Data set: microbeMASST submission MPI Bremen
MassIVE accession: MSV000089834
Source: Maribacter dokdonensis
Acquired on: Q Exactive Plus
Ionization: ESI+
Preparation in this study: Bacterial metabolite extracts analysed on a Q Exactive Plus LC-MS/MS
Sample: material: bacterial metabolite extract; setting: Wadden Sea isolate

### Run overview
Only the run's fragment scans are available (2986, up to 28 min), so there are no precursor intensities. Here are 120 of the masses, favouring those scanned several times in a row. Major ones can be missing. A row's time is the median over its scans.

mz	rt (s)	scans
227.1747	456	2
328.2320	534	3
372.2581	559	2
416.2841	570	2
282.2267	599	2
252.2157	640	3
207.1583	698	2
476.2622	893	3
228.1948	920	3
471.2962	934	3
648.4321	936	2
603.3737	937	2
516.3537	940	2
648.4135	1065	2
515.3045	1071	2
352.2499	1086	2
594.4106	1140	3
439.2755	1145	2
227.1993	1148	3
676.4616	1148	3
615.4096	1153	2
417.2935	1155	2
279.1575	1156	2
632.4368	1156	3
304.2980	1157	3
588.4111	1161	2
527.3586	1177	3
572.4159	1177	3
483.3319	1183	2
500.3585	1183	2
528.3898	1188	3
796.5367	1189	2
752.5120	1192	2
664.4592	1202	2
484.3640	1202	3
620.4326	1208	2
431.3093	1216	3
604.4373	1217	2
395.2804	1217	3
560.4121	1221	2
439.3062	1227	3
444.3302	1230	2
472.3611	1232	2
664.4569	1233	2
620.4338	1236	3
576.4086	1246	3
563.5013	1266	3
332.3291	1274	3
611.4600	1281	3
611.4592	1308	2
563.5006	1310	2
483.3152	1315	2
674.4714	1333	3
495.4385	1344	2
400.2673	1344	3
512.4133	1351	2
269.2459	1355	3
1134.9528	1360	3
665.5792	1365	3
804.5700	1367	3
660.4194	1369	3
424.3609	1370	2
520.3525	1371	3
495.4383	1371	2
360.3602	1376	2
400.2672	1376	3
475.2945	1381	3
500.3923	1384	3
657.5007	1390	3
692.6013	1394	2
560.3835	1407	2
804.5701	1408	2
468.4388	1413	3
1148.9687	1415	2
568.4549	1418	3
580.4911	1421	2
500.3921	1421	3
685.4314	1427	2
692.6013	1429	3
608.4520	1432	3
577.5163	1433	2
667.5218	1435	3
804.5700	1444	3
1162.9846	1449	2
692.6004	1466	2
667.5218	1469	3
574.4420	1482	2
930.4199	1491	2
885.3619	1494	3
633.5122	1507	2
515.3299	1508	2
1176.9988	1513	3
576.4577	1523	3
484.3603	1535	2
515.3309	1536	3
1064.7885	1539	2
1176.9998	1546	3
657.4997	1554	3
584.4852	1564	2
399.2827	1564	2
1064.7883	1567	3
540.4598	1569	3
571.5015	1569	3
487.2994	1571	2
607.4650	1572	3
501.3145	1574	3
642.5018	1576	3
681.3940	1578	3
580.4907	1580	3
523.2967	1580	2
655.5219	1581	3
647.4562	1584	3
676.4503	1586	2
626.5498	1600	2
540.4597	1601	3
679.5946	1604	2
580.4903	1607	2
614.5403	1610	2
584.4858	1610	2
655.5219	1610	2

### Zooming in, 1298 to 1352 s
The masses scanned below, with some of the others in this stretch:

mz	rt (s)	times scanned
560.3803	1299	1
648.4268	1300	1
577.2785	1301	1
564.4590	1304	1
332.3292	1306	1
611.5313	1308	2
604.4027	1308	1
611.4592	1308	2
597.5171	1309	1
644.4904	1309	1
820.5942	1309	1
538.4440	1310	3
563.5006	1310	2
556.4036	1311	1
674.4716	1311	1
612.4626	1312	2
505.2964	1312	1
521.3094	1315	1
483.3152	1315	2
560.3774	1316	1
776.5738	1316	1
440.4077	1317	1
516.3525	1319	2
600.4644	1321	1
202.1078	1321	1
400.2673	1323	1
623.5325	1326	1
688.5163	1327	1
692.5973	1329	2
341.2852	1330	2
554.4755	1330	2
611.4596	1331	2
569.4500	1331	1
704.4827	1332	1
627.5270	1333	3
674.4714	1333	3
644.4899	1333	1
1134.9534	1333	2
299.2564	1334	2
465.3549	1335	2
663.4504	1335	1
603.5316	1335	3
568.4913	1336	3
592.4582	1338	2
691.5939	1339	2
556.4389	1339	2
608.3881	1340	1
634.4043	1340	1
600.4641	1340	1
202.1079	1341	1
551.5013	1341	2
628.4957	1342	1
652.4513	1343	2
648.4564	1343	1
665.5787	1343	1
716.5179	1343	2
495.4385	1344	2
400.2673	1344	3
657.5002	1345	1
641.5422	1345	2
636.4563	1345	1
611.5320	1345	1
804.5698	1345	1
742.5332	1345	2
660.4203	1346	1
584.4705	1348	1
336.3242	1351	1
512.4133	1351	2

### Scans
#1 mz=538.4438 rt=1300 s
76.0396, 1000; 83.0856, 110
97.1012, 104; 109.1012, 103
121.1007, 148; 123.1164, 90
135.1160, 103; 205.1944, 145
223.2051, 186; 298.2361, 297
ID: Composition C32H60NO5+; not identified further. Class: Carboxylic acids and derivatives.
Peaks:
298.2361 C17H32NO3+
223.2051 C15H27O+
205.1944 C15H25+
135.1160 C10H15+
123.1164 C9H15+
121.1007 C9H13+
109.1012 C8H13+
97.1012 C7H13+
83.0856 C6H11+
76.0396 C2H6NO2+

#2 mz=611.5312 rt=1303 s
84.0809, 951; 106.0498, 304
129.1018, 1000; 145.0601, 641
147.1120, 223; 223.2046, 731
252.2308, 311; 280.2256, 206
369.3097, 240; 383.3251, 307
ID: [M+H]+ of C36H70N2O5; a weak lead is 5-amino-2-(9-undecanoyloxyicosanoylamino)pentanoic acid, CCCCCCCCCCCC(CCCCCCCC(=O)NC(CCCN)C(=O)O)OC(=O)CCCCCCCCCC or something close to it. Class: Carboxylic acids and derivatives.
Peaks:
383.3251 C22H43N2O3+
369.3097 C21H41N2O3+
280.2256 C17H30NO2+
252.2308 C16H30NO+
223.2046 C15H27O+
147.1120 C6H15N2O2+
145.0601 C5H9N2O3+
129.1018 C6H13N2O+
106.0498 C3H8NO3+
84.0809 C5H10N+

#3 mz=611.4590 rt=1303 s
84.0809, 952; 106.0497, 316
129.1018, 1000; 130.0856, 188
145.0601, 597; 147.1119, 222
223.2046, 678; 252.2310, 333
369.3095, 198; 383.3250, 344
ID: [M+H]+ of C34H62N2O7; a weak lead is CCCCC=CCCCCCCCC(=O)OC(CCCCCCC)CCCCCCC(=O)NCC(=O)NC(CO)C(=O)O or something close to it. Class: Carboxylic acids and derivatives.
Peaks:
383.3250 C22H43N2O3+
369.3095 C21H41N2O3+
252.2310 C16H30NO+
223.2046 C15H27O+
147.1119 C6H15N2O2+
145.0601 C5H9N2O3+
130.0856 C6H12NO2+
129.1018 C6H13N2O+
106.0497 C3H8NO3+
84.0809 C5H10N+
Chance of each structure for C34H62N2O7 [M+H]+:
25% CCCCC=CCCCCCCCC(=O)OC(CCCCCCC)CCCCCCC(=O)NCC(=O)NC(CO)C(=O)O
75% something else

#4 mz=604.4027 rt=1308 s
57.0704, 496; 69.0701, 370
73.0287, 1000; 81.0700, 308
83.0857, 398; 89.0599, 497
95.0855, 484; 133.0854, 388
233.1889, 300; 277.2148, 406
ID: Ion formula probably C31H58NO10+.
Peaks:
277.2148 C18H29O2+
233.1889 C16H25O+
133.0854 C6H13O3+
95.0855 C7H11+
89.0599 C4H9O2+
83.0857 C6H11+
81.0700 C6H9+
73.0287 C3H5O2+
69.0701 C5H9+
57.0704 C4H9+
Chance of each structure for C31H54O10 [M+NH4]+:
17% CC(C)(C)CC(C)(C)c1ccc(OCCOCCOCCOCCOCCOCCOCCOCCOC=O)cc1 (in silico)
83% something else

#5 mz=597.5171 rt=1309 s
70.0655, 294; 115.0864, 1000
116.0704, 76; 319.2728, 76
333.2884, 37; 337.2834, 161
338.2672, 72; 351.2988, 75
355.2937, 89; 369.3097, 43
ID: Ion C35H69N2O5+, likely [M+H]+ of C35H68N2O5; structure open. Class: Carboxylic acids and derivatives.
Peaks:
369.3097 C21H41N2O3+
355.2937 C20H39N2O3+
351.2988 C21H39N2O2+
338.2672 C20H36NO3+
337.2834 C20H37N2O2+
319.2728 C20H35N2O+
116.0704 C5H10NO2+
115.0864 C5H11N2O+
70.0655 C4H8N+
Chance of each structure for C35H68N2O5 [M+H]+:
10% CCCCCCCCCCCCC(CC(=O)NC(CCCN)C(=O)O)OC(=O)CCCCCCCCCCCC(C)C (in silico)
5% CC(C)CCCCCCCCCCCC(=O)OC(CCCCCCCCCC(C)C)CC(=O)NC(CCCN)C(=O)O (in silico)
3% CCCCCCCCCCCCCCC(=O)OC(CCCCCCC)CCCCCCC(=O)NC(CCCN)C(=O)O
3% 5-amino-2-(9-undecanoyloxynonadecanoylamino)pentanoic acid, CCCCCCCCCCC(=O)OC(CCCCCCCCCC)CCCCCCCC(=O)NC(CCCN)C(=O)O
79% something else

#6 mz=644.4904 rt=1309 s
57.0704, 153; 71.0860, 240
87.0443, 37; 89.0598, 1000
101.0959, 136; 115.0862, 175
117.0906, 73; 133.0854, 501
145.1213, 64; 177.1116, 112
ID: [M+NH4]+ of C32H66O11; a weak lead is CCCCCCCCCCCCOCCOCCOCCOCCOCCOCCOCCOCCOCCOCCO or something close to it. Class: Organooxygen compounds.
Peaks:
177.1116 C8H17O4+
145.1213 C8H17O2+
133.0854 C6H13O3+
117.0906 C6H13O2+
101.0959 C6H13O+
89.0598 C4H9O2+
71.0860 C5H11+
57.0704 C4H9+

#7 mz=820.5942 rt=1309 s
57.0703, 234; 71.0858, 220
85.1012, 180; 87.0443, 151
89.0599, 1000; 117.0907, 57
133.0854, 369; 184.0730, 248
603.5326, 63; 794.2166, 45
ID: Ion C40H86NO15+, likely [M+NH4]+ of C40H82O15; structure open.
Peaks:
133.0854 C6H13O3+
117.0907 C6H13O2+
89.0599 C4H9O2+
87.0443 C4H7O2+
85.1012 C6H13+
71.0858 C5H11+
57.0703 C4H9+

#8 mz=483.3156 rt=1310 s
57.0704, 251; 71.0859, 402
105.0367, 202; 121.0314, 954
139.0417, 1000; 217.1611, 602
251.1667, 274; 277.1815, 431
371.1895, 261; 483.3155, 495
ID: Ion formula probably C24H51O5S2+.
Peaks:
483.3155 precursor
251.1667 C12H27O3S+
217.1611 C12H25OS+
139.0417 C4H11O3S+
121.0314 C4H9O2S+
105.0367 C4H9OS+
71.0859 C5H11+
57.0704 C4H9+
Chance of each structure for C24H50O5S2 [M+H]+:
9% CCCCC(CC)COCCS(=O)CCOCCS(=O)CCOCC(CC)CCCC (in silico)
3% CCCCCCCCOCCS(=O)CCOCCS(=O)CCOCCCCCCCC (in silico)
88% something else

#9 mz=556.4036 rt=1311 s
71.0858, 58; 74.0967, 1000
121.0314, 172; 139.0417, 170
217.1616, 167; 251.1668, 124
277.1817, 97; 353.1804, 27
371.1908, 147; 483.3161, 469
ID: Small ions: 74.0967 C4H12N+, 71.0858 C5H11+.

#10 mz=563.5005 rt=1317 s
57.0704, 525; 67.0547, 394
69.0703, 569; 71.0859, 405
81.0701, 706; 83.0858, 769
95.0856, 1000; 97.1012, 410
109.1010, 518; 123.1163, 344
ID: Composition C36H67O4+; not identified further. Class: Glycerolipids.
Peaks:
123.1163 C9H15+
109.1010 C8H13+
97.1012 C7H13+
95.0856 C7H11+
83.0858 C6H11+
81.0701 C6H9+
71.0859 C5H11+
69.0703 C5H9+
67.0547 C5H7+
57.0704 C4H9+

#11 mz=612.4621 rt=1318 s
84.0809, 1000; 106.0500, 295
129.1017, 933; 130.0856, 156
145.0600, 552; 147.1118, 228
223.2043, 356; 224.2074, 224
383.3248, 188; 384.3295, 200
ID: [M+H]+ of C34H62N2O7; a weak lead is CCCCC=CCCCCCCCC(=O)OC(CCCCCCC)CCCCCCC(=O)NCC(=O)NC(CO)C(=O)O or something close to it. Class: Carboxylic acids and derivatives. The selected precursor is its M+1 isotope peak.

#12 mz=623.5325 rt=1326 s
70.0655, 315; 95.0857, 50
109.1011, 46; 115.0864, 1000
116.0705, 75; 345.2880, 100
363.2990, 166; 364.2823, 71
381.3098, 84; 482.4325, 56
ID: Ion C37H71N2O5+, likely [M+H]+ of C37H70N2O5; structure open. Class: Carboxylic acids and derivatives.
Peaks:
381.3098 C22H41N2O3+
363.2990 C22H39N2O2+
116.0705 C5H10NO2+
115.0864 C5H11N2O+
109.1011 C8H13+
95.0857 C7H11+
70.0655 C4H8N+
Chance of each structure for C37H70N2O5 [M+H]+:
16% CCCCCCCC=CC(CCCCCCC(=O)NC(CCCN)C(=O)O)OC(=O)CCCCCCCCCCCCCC
6% CCCCCCC=CCCCCCCCC(=O)OC(CCCCCCCC)CCCCCCC(=O)NC(CCCN)C(=O)O
5% CCCCCCCCC=CCCCC(CCCCCCCC(=O)NC(CCCN)C(=O)O)OC(=O)CCCCCCCCC
73% something else

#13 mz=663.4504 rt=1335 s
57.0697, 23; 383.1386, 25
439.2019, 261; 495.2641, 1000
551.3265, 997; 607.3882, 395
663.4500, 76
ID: C42H63O4P, seen as [M+H]+. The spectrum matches Tris(2,4-di-tert-butylphenyl)phosphate, CC(C)(C)c1ccc(OP(=O)(Oc2ccc(C(C)(C)C)cc2C(C)(C)C)Oc2ccc(C(C)(C)C)cc2C(C)(C)C)c(C(C)(C)C)c1 (MSI level 2). Compound class: Organic acids and derivatives > Organic phosphoric acids and derivatives.
Peaks:
663.4500 precursor
607.3882 C38H56O4P+ loss of C4H8
551.3265 C34H48O4P+ loss of C8H16
495.2641 C30H40O4P+ loss of C12H24
439.2019 C26H32O4P+
383.1386 C22H24O4P+

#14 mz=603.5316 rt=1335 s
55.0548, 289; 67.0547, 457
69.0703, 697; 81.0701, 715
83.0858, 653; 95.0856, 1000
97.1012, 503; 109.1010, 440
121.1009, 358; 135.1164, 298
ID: Ion C39H71O4+, likely [M+H-H2O]+ of C39H72O5; structure open. Class: Glycerolipids.
Peaks:
135.1164 C10H15+
121.1009 C9H13+
109.1010 C8H13+
97.1012 C7H13+
95.0856 C7H11+
83.0858 C6H11+
81.0701 C6H9+
69.0703 C5H9+
67.0547 C5H7+
55.0548 C4H7+

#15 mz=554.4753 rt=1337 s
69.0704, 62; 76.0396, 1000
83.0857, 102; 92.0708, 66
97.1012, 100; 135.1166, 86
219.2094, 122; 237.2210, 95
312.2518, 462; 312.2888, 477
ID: Composition C33H64NO5+; not identified further. Class: Carboxylic acids and derivatives.
Peaks:
312.2888 C19H38NO2+
312.2518 C18H34NO3+
237.2210 C16H29O+
135.1166 C10H15+
97.1012 C7H13+
92.0708 C3H10NO2+
83.0857 C6H11+
76.0396 C2H6NO2+
69.0704 C5H9+

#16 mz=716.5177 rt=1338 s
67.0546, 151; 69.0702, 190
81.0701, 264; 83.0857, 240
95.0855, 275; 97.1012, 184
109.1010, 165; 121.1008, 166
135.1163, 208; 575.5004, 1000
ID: Composition C39H75NO8P+; not identified further. Class: Glycerophospholipids.
Peaks:
575.5004 C37H67O4+ loss of C2H8NO4P
135.1163 C10H15+
121.1008 C9H13+
109.1010 C8H13+
97.1012 C7H13+
95.0855 C7H11+
83.0857 C6H11+
81.0701 C6H9+
69.0702 C5H9+
67.0546 C5H7+

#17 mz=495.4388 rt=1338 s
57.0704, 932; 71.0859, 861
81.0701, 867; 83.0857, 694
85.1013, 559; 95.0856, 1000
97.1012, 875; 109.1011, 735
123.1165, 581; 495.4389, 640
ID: Composition C31H59O4+; not identified further. Class: Glycerolipids.
Peaks:
495.4389 precursor
123.1165 C9H15+
109.1011 C8H13+
97.1012 C7H13+
95.0856 C7H11+
85.1013 C6H13+
83.0857 C6H11+
81.0701 C6H9+
71.0859 C5H11+
57.0704 C4H9+

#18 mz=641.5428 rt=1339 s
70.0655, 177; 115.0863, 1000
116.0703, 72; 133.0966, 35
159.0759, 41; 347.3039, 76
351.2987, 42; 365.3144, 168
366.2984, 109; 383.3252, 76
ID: Ion C37H73N2O6+, likely [M+H]+ of C37H72N2O6; structure open.
Peaks:
383.3252 C22H43N2O3+
366.2984 C22H40NO3+
365.3144 C22H41N2O2+
351.2987 C21H39N2O2+
347.3039 C22H39N2O+
159.0759 C6H11N2O3+
116.0703 C5H10NO2+
115.0863 C5H11N2O+
70.0655 C4H8N+
Chance of each structure for C37H72N2O6 [M+H]+:
12% CC(C)CCCCCCCCCCCC(CC(=O)NC(CCCN)C(=O)O)OC(=O)CC(O)CCCCCCCCCC(C)C (in silico)
4% CC(C)CCCCCCCCCCCC(O)CC(=O)NC(CCCN)C(=O)OC(CCCCCCCCCC(C)C)CC(=O)O (in silico)
84% something else

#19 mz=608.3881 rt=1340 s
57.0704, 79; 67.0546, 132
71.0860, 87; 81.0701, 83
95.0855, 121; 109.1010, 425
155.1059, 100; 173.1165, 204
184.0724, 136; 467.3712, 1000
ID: Composition C30H59NO9P+; not identified further. Class: Glycerophospholipids.
Peaks:
467.3712 C28H51O5+ loss of C2H8NO4P
184.0724 C5H15NO4P+
173.1165 C9H17O3+
155.1059 C9H15O2+
109.1010 C8H13+
95.0855 C7H11+
81.0701 C6H9+
71.0860 C5H11+
67.0546 C5H7+
57.0704 C4H9+

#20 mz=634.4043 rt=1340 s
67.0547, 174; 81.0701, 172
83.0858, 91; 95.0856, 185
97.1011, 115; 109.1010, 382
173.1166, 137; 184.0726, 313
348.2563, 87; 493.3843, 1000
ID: Composition C32H61NO9P+; not identified further. Class: Glycerophospholipids.
Peaks:
184.0726 C5H15NO4P+
173.1166 C9H17O3+
109.1010 C8H13+
97.1011 C7H13+
95.0856 C7H11+
83.0858 C6H11+
81.0701 C6H9+
67.0547 C5H7+

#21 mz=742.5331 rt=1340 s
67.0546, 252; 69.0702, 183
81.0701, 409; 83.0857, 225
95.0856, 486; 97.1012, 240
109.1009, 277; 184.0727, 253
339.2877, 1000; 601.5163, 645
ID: Composition C41H77NO8P+; not identified further.
Peaks:
601.5163 C39H69O4+ loss of C2H8NO4P
339.2877 C21H39O3+
184.0727 C5H15NO4P+
109.1009 C8H13+
97.1012 C7H13+
95.0856 C7H11+
83.0857 C6H11+
81.0701 C6H9+
69.0702 C5H9+
67.0546 C5H7+

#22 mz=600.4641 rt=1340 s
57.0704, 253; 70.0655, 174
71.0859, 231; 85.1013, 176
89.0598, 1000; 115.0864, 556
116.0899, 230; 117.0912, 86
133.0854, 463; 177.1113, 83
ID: [M+NH4]+ of C30H62O10; probably Polidocanol, CCCCCCCCCCCCOCCOCCOCCOCCOCCOCCOCCOCCOCCO or a near isomer. Class: Organooxygen compounds.
Peaks:
177.1113 C8H17O4+
133.0854 C6H13O3+
89.0598 C4H9O2+
85.1013 C6H13+
71.0859 C5H11+
57.0704 C4H9+

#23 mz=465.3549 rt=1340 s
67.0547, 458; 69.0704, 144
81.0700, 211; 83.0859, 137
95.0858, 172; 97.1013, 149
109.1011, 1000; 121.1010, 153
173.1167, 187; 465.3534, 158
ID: C28H49O5+ fits the precursor's mass; [M+H]+ of C28H48O5. Structure not assigned.
Peaks:
465.3534 precursor
173.1167 C9H17O3+
121.1010 C9H13+
109.1011 C8H13+
97.1013 C7H13+
95.0858 C7H11+
83.0859 C6H11+
81.0700 C6H9+
69.0704 C5H9+
67.0547 C5H7+

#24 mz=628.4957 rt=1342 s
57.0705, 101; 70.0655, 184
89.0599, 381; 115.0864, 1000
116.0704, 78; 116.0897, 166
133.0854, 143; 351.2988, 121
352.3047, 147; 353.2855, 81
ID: Composition C32H70NO10+; not identified further. A better scan would help confirm this. Some main peaks are unassigned, so the spectrum may be mixed.

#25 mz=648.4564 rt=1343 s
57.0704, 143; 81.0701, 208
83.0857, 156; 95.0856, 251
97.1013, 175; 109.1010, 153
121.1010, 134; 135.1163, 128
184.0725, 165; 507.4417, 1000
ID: Composition C34H67NO8P+; not identified further.
Peaks:
507.4417 C32H59O4+ loss of C2H8NO4P
184.0725 C5H15NO4P+
135.1163 C10H15+
121.1010 C9H13+
109.1010 C8H13+
97.1013 C7H13+
95.0856 C7H11+
83.0857 C6H11+
81.0701 C6H9+
57.0704 C4H9+

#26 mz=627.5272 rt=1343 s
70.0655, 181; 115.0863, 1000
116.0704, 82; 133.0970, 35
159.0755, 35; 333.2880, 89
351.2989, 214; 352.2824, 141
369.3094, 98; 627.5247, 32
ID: Ion C36H71N2O6+, likely [M+H]+ of C36H70N2O6; structure open. Class: Carboxylic acids and derivatives.
Peaks:
627.5247 precursor
369.3094 C21H41N2O3+
351.2989 C21H39N2O2+
116.0704 C5H10NO2+
115.0863 C5H11N2O+
70.0655 C4H8N+

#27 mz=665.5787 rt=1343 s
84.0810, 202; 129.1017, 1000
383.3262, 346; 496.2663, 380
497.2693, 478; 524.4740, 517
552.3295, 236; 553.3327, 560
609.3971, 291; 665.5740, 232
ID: Composition C40H77N2O5+; not identified further. A better scan would help confirm this. Some main peaks are unassigned, so the spectrum may be mixed.

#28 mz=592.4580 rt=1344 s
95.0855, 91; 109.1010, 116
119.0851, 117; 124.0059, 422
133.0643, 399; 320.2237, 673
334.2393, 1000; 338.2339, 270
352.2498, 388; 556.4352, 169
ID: Ion C32H66NO6S+, likely [M+H]+ of C32H65NO6S; structure open. Class: Fatty Acyls.
Peaks:
352.2498 C17H38NO4S+
334.2393 C17H36NO3S+
320.2237 C16H34NO3S+
133.0643 C9H9O+
124.0059 C2H6NO3S+
119.0851 C9H11+
109.1010 C8H13+
95.0855 C7H11+
Chance of each structure for C32H65NO6S [M+H]+:
23% CC(C)CCCCCCCCCCCC(O)C(CS(=O)(=O)O)NC(=O)C(O)CCCCCCCCCCC(C)C
3% CCCCCCCCCCCCCCC(O)C(CS(=O)(=O)O)NC(=O)C(O)CCCCCCCCCCCCC
74% something else

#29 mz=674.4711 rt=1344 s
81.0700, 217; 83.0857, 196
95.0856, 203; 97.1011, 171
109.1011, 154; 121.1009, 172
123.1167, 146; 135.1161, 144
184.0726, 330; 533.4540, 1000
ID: Composition C36H69NO8P+; not identified further. Class: Glycerophospholipids.
Peaks:
533.4540 C34H61O4+ loss of C2H8NO4P
184.0726 C5H15NO4P+
135.1161 C10H15+
123.1167 C9H15+
121.1009 C9H13+
109.1011 C8H13+
97.1011 C7H13+
95.0856 C7H11+
83.0857 C6H11+
81.0700 C6H9+

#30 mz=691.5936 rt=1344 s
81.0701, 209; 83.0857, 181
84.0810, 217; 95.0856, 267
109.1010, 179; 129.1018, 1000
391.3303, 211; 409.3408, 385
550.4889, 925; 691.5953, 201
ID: Ion formula probably C42H79N2O5+.
Peaks:
691.5953 precursor
409.3408 C24H45N2O3+
391.3303 C24H43N2O2+
129.1018 C6H13N2O+
109.1010 C8H13+
95.0856 C7H11+
84.0810 C5H10N+
83.0857 C6H11+
81.0701 C6H9+

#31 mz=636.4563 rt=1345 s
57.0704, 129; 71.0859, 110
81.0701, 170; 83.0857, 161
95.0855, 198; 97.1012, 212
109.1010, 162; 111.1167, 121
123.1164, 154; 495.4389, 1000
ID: PE 28:0, C33H66NO8P, [M+H]+; phosphatidylethanolamine by its class-specific fragments.
Peaks:
495.4389 C31H59O4+ loss of C2H8NO4P
123.1164 C9H15+
111.1167 C8H15+
109.1010 C8H13+
97.1012 C7H13+
95.0855 C7H11+
83.0857 C6H11+
81.0701 C6H9+
71.0859 C5H11+
57.0704 C4H9+

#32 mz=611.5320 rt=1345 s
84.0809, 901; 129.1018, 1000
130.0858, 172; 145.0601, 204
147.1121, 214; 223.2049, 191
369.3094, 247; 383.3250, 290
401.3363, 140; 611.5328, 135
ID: [M+H]+ of C36H70N2O5; a weak lead is 5-amino-2-(9-undecanoyloxyicosanoylamino)pentanoic acid, CCCCCCCCCCCC(CCCCCCCC(=O)NC(CCCN)C(=O)O)OC(=O)CCCCCCCCCC or something close to it. Class: Carboxylic acids and derivatives.
Peaks:
611.5328 precursor
401.3363 C22H45N2O4+
383.3250 C22H43N2O3+
369.3094 C21H41N2O3+
223.2049 C15H27O+
147.1121 C6H15N2O2+
145.0601 C5H9N2O3+
130.0858 C6H12NO2+
129.1018 C6H13N2O+
84.0809 C5H10N+

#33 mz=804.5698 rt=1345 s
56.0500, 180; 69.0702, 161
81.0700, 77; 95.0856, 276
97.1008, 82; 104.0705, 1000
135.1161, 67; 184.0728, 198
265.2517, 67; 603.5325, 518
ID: Ion C43H83NO10P+, likely [M+H]+ of C43H82NO10P; structure open. Class: Glycerophospholipids.
Peaks:
603.5325 C39H71O4+
265.2517 C18H33O+
184.0728 C5H15NO4P+
135.1161 C10H15+
104.0705 C4H10NO2+
97.1008 C7H13+
95.0856 C7H11+
81.0700 C6H9+
69.0702 C5H9+
56.0500 C3H6N+

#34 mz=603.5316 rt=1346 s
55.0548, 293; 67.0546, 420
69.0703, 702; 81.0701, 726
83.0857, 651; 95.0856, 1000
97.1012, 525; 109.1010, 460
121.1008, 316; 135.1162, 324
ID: Composition C39H71O4+; not identified further. Class: Glycerolipids.
Peaks:
135.1162 C10H15+
121.1008 C9H13+
109.1010 C8H13+
97.1012 C7H13+
95.0856 C7H11+
83.0857 C6H11+
81.0701 C6H9+
69.0703 C5H9+
67.0546 C5H7+
55.0548 C4H7+

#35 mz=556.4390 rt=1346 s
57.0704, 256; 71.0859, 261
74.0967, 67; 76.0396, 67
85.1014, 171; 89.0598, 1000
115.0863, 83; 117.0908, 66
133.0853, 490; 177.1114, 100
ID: [M+NH4]+ of C28H58O9; probably Octaethylene glycol monododecyl ether, CCCCCCCCCCCCOCCOCCOCCOCCOCCOCCOCCOCCO or a near isomer. Class: Organooxygen compounds.
Peaks:
177.1114 C8H17O4+
133.0853 C6H13O3+
117.0908 C6H13O2+
89.0598 C4H9O2+
85.1014 C6H13+
71.0859 C5H11+
57.0704 C4H9+

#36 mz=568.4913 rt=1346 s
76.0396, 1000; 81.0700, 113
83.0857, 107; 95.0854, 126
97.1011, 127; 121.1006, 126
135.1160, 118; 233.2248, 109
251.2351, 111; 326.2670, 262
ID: [M+H]+ of C34H65NO5; a weak lead is CC(C)CCCCCCCCCCCC(=O)OC(CCCCCCCCCCCC(C)C)CC(=O)NCC(=O)O or something close to it.
Peaks:
135.1160 C10H15+
121.1006 C9H13+
97.1011 C7H13+
95.0854 C7H11+
83.0857 C6H11+
81.0700 C6H9+
76.0396 C2H6NO2+

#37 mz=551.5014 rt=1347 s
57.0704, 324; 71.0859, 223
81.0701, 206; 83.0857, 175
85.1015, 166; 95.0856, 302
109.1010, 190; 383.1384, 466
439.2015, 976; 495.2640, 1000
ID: Composition C35H67O4+; not identified further.

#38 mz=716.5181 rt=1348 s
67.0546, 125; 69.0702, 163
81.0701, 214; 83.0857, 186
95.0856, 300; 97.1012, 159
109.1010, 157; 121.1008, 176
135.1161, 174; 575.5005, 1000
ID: Composition C39H75NO8P+; not identified further. Class: Glycerophospholipids.
Peaks:
575.5005 C37H67O4+ loss of C2H8NO4P
135.1161 C10H15+
121.1008 C9H13+
109.1010 C8H13+
97.1012 C7H13+
95.0856 C7H11+
83.0857 C6H11+
81.0701 C6H9+
69.0702 C5H9+
67.0546 C5H7+

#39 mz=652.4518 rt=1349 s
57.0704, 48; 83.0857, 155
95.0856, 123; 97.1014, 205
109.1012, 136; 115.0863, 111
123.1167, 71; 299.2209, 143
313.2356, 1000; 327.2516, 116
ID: Ion formula probably C33H67NO9P+.
Peaks:
327.2516 C19H35O4+
313.2356 C18H33O4+
299.2209 C17H31O4+
123.1167 C9H15+
109.1012 C8H13+
97.1014 C7H13+
95.0856 C7H11+
83.0857 C6H11+
57.0704 C4H9+

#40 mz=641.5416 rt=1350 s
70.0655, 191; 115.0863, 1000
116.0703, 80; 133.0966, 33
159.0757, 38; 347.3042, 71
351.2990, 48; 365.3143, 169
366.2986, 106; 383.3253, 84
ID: Ion C37H73N2O6+, likely [M+H]+ of C37H72N2O6; structure open. Class: Carboxylic acids and derivatives.
Peaks:
383.3253 C22H43N2O3+
366.2986 C22H40NO3+
365.3143 C22H41N2O2+
351.2990 C21H39N2O2+
347.3042 C22H39N2O+
116.0703 C5H10NO2+
115.0863 C5H11N2O+
70.0655 C4H8N+
Chance of each structure for C37H72N2O6 [M+H]+:
12% CC(C)CCCCCCCCCCCC(CC(=O)NC(CCCN)C(=O)O)OC(=O)CC(O)CCCCCCCCCC(C)C (in silico)
4% CC(C)CCCCCCCCCCCC(O)CC(=O)NC(CCCN)C(=O)OC(CCCCCCCCCC(C)C)CC(=O)O (in silico)
84% something else

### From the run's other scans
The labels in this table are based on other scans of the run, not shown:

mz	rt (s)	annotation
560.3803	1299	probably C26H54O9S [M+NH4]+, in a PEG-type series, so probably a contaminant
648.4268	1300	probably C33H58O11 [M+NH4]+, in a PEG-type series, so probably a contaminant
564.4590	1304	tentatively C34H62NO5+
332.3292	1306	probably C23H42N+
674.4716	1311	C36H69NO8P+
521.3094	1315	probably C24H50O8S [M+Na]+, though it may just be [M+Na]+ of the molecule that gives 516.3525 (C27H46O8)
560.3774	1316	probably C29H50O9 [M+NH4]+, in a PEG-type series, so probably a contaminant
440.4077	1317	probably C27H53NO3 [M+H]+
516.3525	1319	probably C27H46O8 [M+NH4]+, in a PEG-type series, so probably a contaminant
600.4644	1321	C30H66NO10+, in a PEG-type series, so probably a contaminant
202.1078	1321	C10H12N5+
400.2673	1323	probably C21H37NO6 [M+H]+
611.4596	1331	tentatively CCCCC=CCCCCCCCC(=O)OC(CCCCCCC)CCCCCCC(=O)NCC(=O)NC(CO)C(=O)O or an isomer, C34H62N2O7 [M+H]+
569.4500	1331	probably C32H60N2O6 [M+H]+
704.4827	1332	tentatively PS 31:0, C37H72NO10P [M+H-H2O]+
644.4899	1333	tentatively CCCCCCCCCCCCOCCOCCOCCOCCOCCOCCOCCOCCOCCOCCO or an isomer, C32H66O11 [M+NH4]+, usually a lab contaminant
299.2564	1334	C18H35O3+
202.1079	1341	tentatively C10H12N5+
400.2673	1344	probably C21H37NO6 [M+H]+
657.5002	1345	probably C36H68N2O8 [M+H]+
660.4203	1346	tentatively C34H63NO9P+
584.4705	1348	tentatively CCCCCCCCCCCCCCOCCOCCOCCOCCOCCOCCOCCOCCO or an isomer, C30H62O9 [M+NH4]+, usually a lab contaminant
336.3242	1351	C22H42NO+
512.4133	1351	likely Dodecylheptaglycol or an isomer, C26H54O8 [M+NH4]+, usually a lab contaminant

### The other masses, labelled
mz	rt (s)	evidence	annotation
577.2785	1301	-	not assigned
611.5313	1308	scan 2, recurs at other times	tentatively 5-amino-2-(9-undecanoyloxyicosanoylamino)pentanoic acid or an isomer, C36H70N2O5 [M+H]+ (perhaps background, or a peak's tail)
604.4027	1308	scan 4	tentatively C31H58NO10+, in a PEG-type series, so probably a contaminant
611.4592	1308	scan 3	tentatively CCCCC=CCCCCCCCC(=O)OC(CCCCCCC)CCCCCCC(=O)NCC(=O)NC(CO)C(=O)O or an isomer, C34H62N2O7 [M+H]+
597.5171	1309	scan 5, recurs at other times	probably C35H68N2O5 [M+H]+ (perhaps background, or a peak's tail)
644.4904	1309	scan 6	tentatively CCCCCCCCCCCCOCCOCCOCCOCCOCCOCCOCCOCCOCCOCCO or an isomer, C32H66O11 [M+NH4]+, usually a lab contaminant
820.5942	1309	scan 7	probably C40H82O15 [M+NH4]+
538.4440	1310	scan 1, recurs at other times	C32H60NO5+ (perhaps background, or a peak's tail)
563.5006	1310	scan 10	C36H67O4+
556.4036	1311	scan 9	not assigned
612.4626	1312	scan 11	perhaps an isotope peak of C34H63N2O7+
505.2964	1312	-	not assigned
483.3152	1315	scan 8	tentatively C24H51O5S2+
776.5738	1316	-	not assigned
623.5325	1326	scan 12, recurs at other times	probably C37H70N2O5 [M+H]+ (perhaps background, or a peak's tail)
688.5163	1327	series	probably a PEG-type polymer or detergent, in a series with steps of C2H4O
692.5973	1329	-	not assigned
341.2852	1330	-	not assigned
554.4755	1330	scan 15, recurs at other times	C33H64NO5+ (perhaps background, or a peak's tail)
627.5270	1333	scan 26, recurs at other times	probably C36H70N2O6 [M+H]+ (perhaps background, or a peak's tail)
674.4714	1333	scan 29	C36H69NO8P+
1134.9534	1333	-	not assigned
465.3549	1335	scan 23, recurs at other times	probably C28H48O5 [M+H]+ (perhaps background, or a peak's tail)
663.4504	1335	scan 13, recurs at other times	putatively Tris(2,4-di-tert-butylphenyl)phosphate, C42H63O4P [M+H]+, usually a lab contaminant (perhaps background, or a peak's tail)
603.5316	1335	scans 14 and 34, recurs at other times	probably C39H72O5 [M+H-H2O]+ (perhaps background, or a peak's tail)
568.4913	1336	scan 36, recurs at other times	tentatively CC(C)CCCCCCCCCCCC(=O)OC(CCCCCCCCCCCC(C)C)CC(=O)NCC(=O)O or an isomer, C34H65NO5 [M+H]+ (perhaps background, or a peak's tail)
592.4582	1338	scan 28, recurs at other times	probably C32H65NO6S [M+H]+ (perhaps background, or a peak's tail)
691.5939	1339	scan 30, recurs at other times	tentatively C42H79N2O5+ (perhaps background, or a peak's tail)
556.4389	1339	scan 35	likely Octaethylene glycol monododecyl ether or an isomer, C28H58O9 [M+NH4]+, usually a lab contaminant
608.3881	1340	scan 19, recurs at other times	C30H59NO9P+ (perhaps background, or a peak's tail)
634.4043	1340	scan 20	C32H61NO9P+
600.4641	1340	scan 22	likely Polidocanol or an isomer, C30H62O10 [M+NH4]+, usually a lab contaminant
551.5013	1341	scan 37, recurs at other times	probably C35H67O4+ (perhaps background, or a peak's tail)
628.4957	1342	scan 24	probably C32H70NO10+ (the spectrum may be mixed)
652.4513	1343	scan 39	tentatively C33H67NO9P+
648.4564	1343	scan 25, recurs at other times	C34H67NO8P+ (perhaps background, or a peak's tail)
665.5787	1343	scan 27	probably C40H77N2O5+ (the spectrum may be mixed)
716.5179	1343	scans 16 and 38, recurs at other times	C39H75NO8P+ (perhaps background, or a peak's tail)
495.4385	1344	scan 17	C31H59O4+
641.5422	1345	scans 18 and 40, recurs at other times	probably C37H72N2O6 [M+H]+ (perhaps background, or a peak's tail)
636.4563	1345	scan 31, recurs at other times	PE 28:0, C33H66NO8P [M+H]+ (perhaps background, or a peak's tail)
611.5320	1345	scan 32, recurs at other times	tentatively 5-amino-2-(9-undecanoyloxyicosanoylamino)pentanoic acid or an isomer, C36H70N2O5 [M+H]+ (perhaps background, or a peak's tail)
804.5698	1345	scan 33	probably C43H82NO10P [M+H]+
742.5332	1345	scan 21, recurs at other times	C41H77NO8P+ (perhaps background, or a peak's tail)